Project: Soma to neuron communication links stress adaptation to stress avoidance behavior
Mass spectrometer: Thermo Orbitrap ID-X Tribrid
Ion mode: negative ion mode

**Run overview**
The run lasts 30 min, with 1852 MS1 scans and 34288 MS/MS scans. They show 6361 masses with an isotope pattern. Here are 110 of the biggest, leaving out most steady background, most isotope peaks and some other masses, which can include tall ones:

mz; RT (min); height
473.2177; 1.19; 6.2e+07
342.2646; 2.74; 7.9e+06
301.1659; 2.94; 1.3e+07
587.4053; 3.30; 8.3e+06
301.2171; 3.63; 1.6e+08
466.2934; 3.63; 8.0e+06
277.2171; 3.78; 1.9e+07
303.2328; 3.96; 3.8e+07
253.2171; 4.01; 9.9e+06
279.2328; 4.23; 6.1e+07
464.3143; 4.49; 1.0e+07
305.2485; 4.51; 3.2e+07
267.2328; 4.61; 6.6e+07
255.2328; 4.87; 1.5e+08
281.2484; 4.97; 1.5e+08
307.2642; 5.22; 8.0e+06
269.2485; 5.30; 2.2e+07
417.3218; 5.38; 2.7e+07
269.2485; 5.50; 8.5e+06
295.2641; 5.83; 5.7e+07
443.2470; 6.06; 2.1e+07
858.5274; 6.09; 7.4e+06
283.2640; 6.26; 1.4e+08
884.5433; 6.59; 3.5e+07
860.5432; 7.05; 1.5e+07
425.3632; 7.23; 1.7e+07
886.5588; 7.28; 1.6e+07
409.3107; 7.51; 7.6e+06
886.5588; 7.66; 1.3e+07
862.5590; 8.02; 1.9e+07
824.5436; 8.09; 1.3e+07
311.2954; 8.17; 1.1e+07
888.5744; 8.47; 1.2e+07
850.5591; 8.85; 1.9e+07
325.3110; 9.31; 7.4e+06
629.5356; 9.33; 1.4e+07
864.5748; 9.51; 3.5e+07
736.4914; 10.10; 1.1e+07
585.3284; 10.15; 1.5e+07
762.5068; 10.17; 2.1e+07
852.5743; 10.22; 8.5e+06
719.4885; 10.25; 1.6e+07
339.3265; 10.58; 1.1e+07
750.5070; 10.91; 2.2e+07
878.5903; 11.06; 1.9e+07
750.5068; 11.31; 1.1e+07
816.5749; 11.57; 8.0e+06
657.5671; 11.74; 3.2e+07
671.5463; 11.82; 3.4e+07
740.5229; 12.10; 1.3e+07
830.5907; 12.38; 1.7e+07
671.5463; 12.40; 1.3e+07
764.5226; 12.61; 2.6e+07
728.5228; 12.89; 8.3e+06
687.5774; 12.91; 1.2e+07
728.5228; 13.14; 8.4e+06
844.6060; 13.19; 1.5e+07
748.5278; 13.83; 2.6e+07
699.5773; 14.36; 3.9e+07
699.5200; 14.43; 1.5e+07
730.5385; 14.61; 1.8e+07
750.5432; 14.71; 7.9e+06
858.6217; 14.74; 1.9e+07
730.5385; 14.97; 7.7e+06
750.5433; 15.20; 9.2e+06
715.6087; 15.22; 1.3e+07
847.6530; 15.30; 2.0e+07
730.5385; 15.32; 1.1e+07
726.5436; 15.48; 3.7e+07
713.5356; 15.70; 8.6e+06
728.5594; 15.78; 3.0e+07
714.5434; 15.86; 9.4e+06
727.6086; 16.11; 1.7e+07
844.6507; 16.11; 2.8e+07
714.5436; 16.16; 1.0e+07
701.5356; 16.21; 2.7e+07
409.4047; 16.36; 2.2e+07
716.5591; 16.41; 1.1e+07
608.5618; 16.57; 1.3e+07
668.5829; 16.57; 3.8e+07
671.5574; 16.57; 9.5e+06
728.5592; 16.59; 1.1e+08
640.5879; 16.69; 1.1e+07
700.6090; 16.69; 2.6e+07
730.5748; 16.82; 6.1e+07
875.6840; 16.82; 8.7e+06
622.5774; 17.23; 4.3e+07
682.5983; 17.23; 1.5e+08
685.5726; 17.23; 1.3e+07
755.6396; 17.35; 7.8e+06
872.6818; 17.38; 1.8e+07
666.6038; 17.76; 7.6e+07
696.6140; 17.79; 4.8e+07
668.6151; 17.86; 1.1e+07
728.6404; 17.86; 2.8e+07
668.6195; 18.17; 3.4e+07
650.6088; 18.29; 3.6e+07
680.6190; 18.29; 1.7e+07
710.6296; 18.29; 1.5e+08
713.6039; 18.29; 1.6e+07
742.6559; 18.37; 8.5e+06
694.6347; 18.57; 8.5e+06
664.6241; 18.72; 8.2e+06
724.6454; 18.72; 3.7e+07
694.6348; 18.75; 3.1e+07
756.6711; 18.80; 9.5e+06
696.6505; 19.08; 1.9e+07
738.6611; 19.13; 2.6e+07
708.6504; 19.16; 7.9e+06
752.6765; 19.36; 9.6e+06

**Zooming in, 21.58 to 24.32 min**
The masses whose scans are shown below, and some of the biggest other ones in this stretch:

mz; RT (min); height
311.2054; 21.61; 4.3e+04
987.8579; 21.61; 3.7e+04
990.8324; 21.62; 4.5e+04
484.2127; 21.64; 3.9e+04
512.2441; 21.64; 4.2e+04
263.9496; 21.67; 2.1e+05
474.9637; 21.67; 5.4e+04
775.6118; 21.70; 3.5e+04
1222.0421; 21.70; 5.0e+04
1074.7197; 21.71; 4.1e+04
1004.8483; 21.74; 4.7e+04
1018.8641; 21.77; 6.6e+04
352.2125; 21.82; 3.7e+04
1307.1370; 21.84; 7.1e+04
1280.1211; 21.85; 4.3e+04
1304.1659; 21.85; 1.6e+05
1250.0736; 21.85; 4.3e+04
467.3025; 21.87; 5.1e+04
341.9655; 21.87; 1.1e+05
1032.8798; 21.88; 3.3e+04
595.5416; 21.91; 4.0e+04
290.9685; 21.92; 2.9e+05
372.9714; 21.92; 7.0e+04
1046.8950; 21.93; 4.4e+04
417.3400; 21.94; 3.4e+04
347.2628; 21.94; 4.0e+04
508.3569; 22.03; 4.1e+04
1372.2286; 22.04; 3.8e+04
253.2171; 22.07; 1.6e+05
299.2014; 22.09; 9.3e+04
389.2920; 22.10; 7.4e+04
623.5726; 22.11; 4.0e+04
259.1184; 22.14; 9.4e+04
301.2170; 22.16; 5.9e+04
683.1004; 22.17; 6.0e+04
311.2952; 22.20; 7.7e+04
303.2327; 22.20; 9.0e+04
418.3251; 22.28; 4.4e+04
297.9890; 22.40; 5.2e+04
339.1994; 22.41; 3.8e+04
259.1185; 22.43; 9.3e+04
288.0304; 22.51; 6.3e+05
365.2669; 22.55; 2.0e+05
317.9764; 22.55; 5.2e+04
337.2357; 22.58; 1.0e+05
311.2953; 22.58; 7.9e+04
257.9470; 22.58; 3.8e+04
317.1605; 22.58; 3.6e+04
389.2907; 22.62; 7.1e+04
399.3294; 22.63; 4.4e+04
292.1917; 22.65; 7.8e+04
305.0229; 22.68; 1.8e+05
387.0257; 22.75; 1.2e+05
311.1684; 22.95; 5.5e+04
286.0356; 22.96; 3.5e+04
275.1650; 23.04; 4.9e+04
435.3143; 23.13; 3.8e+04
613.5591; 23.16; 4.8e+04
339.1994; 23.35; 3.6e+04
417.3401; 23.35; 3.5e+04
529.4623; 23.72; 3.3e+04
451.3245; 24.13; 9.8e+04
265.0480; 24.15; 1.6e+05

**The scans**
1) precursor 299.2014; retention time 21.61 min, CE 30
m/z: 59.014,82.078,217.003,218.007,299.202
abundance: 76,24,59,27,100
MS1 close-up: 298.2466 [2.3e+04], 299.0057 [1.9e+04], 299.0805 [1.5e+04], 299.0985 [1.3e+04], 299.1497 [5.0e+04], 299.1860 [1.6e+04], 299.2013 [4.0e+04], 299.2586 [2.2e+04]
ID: Ion formula C20H27O2-; adduct and structure open. This scan alone may not settle the call. The spectrum may be mixed.

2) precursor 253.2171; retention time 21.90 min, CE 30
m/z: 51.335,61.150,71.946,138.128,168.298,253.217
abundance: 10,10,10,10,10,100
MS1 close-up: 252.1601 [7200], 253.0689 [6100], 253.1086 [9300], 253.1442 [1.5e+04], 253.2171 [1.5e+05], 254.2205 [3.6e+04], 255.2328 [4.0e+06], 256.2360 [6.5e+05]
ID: Tentative composition C16H29O2-. This scan alone may not settle the call.

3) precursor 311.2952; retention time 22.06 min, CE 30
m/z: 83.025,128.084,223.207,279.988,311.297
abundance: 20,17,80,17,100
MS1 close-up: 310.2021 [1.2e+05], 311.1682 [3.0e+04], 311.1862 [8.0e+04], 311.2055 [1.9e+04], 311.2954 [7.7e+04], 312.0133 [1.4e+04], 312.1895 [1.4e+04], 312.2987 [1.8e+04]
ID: Ion formula C20H39O2-; adduct and structure open. Estimated probability 0.98. Class: Prenol lipids.
Peak assignments:
  223.207 C15H27O- (loss of C5H12O)
  311.297 C20H39O2- precursor

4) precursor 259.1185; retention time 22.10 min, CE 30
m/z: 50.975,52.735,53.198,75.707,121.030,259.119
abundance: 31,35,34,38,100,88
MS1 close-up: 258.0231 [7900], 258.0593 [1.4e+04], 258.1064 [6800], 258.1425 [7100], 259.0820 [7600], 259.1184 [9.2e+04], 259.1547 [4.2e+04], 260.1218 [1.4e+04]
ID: Ion formula C12H19O6-; adduct and structure open. This scan alone may not settle the call.

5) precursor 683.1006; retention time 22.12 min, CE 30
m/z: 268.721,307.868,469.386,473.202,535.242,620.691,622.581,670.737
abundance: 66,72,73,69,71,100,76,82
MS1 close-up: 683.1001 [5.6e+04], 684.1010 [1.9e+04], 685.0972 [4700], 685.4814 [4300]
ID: Reads as inorganic or metal-containing ion. Estimated probability 0.65.

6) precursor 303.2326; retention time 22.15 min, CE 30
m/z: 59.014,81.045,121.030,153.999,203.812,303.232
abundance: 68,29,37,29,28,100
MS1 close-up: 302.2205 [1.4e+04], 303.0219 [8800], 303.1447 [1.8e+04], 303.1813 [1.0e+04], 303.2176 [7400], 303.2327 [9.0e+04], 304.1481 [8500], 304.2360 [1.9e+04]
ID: Ion formula C20H31O2-; adduct and structure open. Estimated probability 0.94.
Peak assignments:
  59.014 C2H3O2-
  121.030 C7H5O2-
  303.232 C20H31O2- precursor

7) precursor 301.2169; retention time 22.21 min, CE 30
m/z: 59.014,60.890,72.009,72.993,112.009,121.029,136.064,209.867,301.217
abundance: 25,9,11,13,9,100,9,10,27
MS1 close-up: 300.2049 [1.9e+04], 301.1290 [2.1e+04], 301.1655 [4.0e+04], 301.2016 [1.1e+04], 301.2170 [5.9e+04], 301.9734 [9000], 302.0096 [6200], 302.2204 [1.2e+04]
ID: Ion C20H29O2-, likely [M-H]- of C20H30O2; structure open. This scan alone may not settle the call. Estimated probability 0.88. The spectrum may be mixed.
Peak assignments:
  59.014 C2H3O2-
  121.029 C7H5O2-
  301.217 C20H29O2- precursor

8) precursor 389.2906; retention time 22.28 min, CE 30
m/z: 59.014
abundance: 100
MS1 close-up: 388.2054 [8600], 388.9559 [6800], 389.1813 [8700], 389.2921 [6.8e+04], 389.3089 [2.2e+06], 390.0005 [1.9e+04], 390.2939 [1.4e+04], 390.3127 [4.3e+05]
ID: Tentative composition C21H41O6-. This scan alone may not settle the call. Estimated probability 0.85. The spectrum may be mixed.
Peak assignments:
  59.014 C2H3O2-

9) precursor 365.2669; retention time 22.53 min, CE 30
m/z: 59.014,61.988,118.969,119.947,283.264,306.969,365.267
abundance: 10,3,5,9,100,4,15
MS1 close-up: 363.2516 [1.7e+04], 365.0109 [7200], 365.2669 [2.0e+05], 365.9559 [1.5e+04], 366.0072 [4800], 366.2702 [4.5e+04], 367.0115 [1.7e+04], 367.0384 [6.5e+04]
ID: Tentative composition C20H38NaO4-. This ion alone may not settle the call. Estimated probability 0.82.
Peak assignments:
  59.014 C2H3O2-
  283.264 C18H35O2- (loss of C2H3NaO2)
  365.267 C20H38NaO4- precursor

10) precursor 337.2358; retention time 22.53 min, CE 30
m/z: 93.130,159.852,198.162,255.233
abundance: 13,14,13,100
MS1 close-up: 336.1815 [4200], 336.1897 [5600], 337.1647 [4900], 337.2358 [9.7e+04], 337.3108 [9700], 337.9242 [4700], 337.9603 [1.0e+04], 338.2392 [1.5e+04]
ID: Tentative composition C18H34NaO4-. This ion alone may not settle the call. Estimated probability 0.72.
Peak assignments:
  255.233 C16H31O2- (loss of C2H3NaO2)

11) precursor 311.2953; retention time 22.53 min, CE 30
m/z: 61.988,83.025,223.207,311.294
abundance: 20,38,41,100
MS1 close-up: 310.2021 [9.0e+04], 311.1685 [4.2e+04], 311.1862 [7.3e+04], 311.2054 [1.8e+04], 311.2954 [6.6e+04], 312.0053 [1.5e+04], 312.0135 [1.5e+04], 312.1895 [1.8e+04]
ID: Tentative composition C20H39O2-. The spectrum may be mixed.

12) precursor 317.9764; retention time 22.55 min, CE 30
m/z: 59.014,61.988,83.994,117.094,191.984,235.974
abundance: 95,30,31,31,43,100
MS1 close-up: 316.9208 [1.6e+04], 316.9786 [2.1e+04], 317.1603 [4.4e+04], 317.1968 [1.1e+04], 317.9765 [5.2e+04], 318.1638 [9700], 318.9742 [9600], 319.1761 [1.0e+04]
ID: Likely salt cluster ion: C6H11NO8PNaK-. This scan alone may not settle the call. Estimated probability 0.93.

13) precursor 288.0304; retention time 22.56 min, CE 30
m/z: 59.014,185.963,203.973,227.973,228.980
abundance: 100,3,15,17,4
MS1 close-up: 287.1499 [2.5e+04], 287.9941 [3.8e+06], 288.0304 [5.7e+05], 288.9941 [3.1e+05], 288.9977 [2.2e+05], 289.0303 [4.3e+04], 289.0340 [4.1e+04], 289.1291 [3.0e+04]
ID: Tentative formulas, best first: C7H15NO7PS-, score 0.12. The spectrum may be mixed.

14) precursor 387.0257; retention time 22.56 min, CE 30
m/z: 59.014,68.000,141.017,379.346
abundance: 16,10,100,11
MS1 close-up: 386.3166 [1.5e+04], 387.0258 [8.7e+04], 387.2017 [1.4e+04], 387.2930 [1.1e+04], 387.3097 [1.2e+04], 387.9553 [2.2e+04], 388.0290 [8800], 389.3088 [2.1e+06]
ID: Likely salt cluster ion: C10H15O10Na4-. This scan alone may not settle the call. Estimated probability 0.82.

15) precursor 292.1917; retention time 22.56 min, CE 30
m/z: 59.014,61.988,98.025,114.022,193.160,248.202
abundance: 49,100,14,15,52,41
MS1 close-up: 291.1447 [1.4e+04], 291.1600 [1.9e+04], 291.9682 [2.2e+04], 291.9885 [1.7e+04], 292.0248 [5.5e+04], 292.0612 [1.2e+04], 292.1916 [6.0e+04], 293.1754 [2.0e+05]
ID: Tentative composition C17H26NO3-. This ion alone may not settle the call. Estimated probability 0.79. The spectrum may be mixed.
Peak assignments:
  59.014 C2H3O2-
  98.025 C4H4NO2-
  193.160 C13H21O- (loss of C4H5NO2)
  248.202 C16H26NO- (loss of CO2)

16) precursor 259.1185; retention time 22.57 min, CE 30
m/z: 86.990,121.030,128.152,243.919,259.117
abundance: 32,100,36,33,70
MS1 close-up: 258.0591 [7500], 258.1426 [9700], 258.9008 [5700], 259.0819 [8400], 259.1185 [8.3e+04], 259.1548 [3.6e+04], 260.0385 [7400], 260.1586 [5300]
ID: Ion formula C12H19O6-; adduct and structure open. This scan alone may not settle the call.

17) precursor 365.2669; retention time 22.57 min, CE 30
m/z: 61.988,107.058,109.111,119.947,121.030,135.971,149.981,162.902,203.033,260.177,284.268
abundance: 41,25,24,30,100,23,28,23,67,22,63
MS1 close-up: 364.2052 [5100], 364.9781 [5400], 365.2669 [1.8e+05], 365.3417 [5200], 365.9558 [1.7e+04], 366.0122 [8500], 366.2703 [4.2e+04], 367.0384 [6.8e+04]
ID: Tentative composition C20H38NaO4-. This ion alone may not settle the call. Much of the strong signal is not assigned to this ion.

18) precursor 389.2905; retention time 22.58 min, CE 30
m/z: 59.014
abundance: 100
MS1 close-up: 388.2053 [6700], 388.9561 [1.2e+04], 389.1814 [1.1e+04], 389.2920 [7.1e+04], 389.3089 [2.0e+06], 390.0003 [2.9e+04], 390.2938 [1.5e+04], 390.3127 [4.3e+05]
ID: Ion formula C21H41O6-; adduct and structure open. This scan alone may not settle the call. Estimated probability 0.95. The spectrum may be mixed.
Peak assignments:
  59.014 C2H3O2-

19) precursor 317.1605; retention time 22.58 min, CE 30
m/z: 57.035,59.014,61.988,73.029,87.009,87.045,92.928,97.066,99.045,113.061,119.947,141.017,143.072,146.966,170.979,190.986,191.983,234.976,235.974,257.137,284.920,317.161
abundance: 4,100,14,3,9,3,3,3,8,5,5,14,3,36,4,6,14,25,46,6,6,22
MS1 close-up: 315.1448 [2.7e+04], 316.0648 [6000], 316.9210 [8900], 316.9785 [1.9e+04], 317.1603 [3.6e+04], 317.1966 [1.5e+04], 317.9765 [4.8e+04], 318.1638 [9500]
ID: Tentative composition C15H25O7-. This scan alone may not settle the call. Much of the strong signal is not assigned to this ion. The spectrum may be mixed.

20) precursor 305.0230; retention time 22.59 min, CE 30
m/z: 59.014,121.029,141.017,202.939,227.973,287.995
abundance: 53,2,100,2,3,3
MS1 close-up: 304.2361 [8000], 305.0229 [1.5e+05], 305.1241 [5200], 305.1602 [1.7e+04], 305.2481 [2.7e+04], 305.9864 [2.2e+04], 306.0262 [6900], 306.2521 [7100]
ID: Likely salt cluster ion: C8H12O8Na3-. Estimated probability 0.97.

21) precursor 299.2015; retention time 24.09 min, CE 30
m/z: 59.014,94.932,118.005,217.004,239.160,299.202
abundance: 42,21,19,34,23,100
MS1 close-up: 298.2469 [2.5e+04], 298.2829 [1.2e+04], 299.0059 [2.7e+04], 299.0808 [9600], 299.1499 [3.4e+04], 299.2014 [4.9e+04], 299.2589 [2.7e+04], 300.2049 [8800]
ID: Tentative composition C20H27O2-. This scan alone may not settle the call. The spectrum may be mixed.

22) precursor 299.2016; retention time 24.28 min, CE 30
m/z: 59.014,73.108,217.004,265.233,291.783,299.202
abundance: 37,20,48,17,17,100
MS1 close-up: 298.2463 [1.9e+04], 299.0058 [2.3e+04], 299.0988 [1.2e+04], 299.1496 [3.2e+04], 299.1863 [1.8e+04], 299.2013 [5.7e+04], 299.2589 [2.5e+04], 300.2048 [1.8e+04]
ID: Tentative composition C20H27O2-. This scan alone may not settle the call. The spectrum may be mixed.

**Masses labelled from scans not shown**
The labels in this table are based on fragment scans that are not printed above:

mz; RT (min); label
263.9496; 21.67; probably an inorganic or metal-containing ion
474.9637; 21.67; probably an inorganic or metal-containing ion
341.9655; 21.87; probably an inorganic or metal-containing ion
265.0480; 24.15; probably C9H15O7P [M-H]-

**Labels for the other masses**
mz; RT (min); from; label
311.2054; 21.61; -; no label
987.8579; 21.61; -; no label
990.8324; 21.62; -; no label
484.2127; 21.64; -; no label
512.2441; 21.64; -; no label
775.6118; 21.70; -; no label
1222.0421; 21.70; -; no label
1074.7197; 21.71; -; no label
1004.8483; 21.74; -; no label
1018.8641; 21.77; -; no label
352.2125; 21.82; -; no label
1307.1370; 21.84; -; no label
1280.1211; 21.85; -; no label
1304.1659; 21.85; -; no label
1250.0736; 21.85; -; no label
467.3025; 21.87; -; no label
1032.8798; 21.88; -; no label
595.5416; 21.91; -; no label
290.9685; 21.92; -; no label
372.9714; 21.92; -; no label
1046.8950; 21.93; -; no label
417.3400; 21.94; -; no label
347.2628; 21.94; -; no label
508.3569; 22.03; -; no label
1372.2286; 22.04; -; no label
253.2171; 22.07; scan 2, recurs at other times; tentatively C16H29O2- (perhaps background, or a peak's tail)
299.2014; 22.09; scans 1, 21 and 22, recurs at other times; probably C20H27O2- (the spectrum may be mixed) (perhaps background, or a peak's tail)
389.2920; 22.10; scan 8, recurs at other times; tentatively C21H41O6- (the spectrum may be mixed) (perhaps background, or a peak's tail)
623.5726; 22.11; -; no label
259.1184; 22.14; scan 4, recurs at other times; probably C12H19O6- (perhaps background, or a peak's tail)
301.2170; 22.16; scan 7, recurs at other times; probably C20H30O2 [M-H]- (the spectrum may be mixed) (perhaps background, or a peak's tail)
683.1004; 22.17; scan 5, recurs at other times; probably an inorganic or metal-containing ion (perhaps background, or a peak's tail)
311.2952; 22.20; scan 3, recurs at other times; C20H39O2- (perhaps background, or a peak's tail)
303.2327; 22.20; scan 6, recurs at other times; C20H31O2- (perhaps background, or a peak's tail)
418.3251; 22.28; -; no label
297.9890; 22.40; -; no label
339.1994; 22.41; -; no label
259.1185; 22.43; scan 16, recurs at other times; probably C12H19O6- (perhaps background, or a peak's tail)
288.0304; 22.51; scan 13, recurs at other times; no label (perhaps background, or a peak's tail)
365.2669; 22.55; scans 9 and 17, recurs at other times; tentatively C20H38NaO4- (perhaps background, or a peak's tail)
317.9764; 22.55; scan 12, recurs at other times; probably a salt cluster ion (perhaps background, or a peak's tail)
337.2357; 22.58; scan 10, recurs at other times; tentatively C18H34NaO4- (perhaps background, or a peak's tail)
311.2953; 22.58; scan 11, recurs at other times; tentatively C20H39O2- (the spectrum may be mixed) (perhaps background, or a peak's tail)
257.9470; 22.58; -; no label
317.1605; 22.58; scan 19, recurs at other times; tentatively C15H25O7- (the spectrum may be mixed) (perhaps background, or a peak's tail)
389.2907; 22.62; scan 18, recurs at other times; probably C21H41O6- (the spectrum may be mixed) (perhaps background, or a peak's tail)
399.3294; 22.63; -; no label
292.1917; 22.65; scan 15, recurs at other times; tentatively C17H26NO3- (the spectrum may be mixed) (perhaps background, or a peak's tail)
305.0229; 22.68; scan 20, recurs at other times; probably a salt cluster ion (perhaps background, or a peak's tail)
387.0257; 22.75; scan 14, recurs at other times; probably a salt cluster ion (perhaps background, or a peak's tail)
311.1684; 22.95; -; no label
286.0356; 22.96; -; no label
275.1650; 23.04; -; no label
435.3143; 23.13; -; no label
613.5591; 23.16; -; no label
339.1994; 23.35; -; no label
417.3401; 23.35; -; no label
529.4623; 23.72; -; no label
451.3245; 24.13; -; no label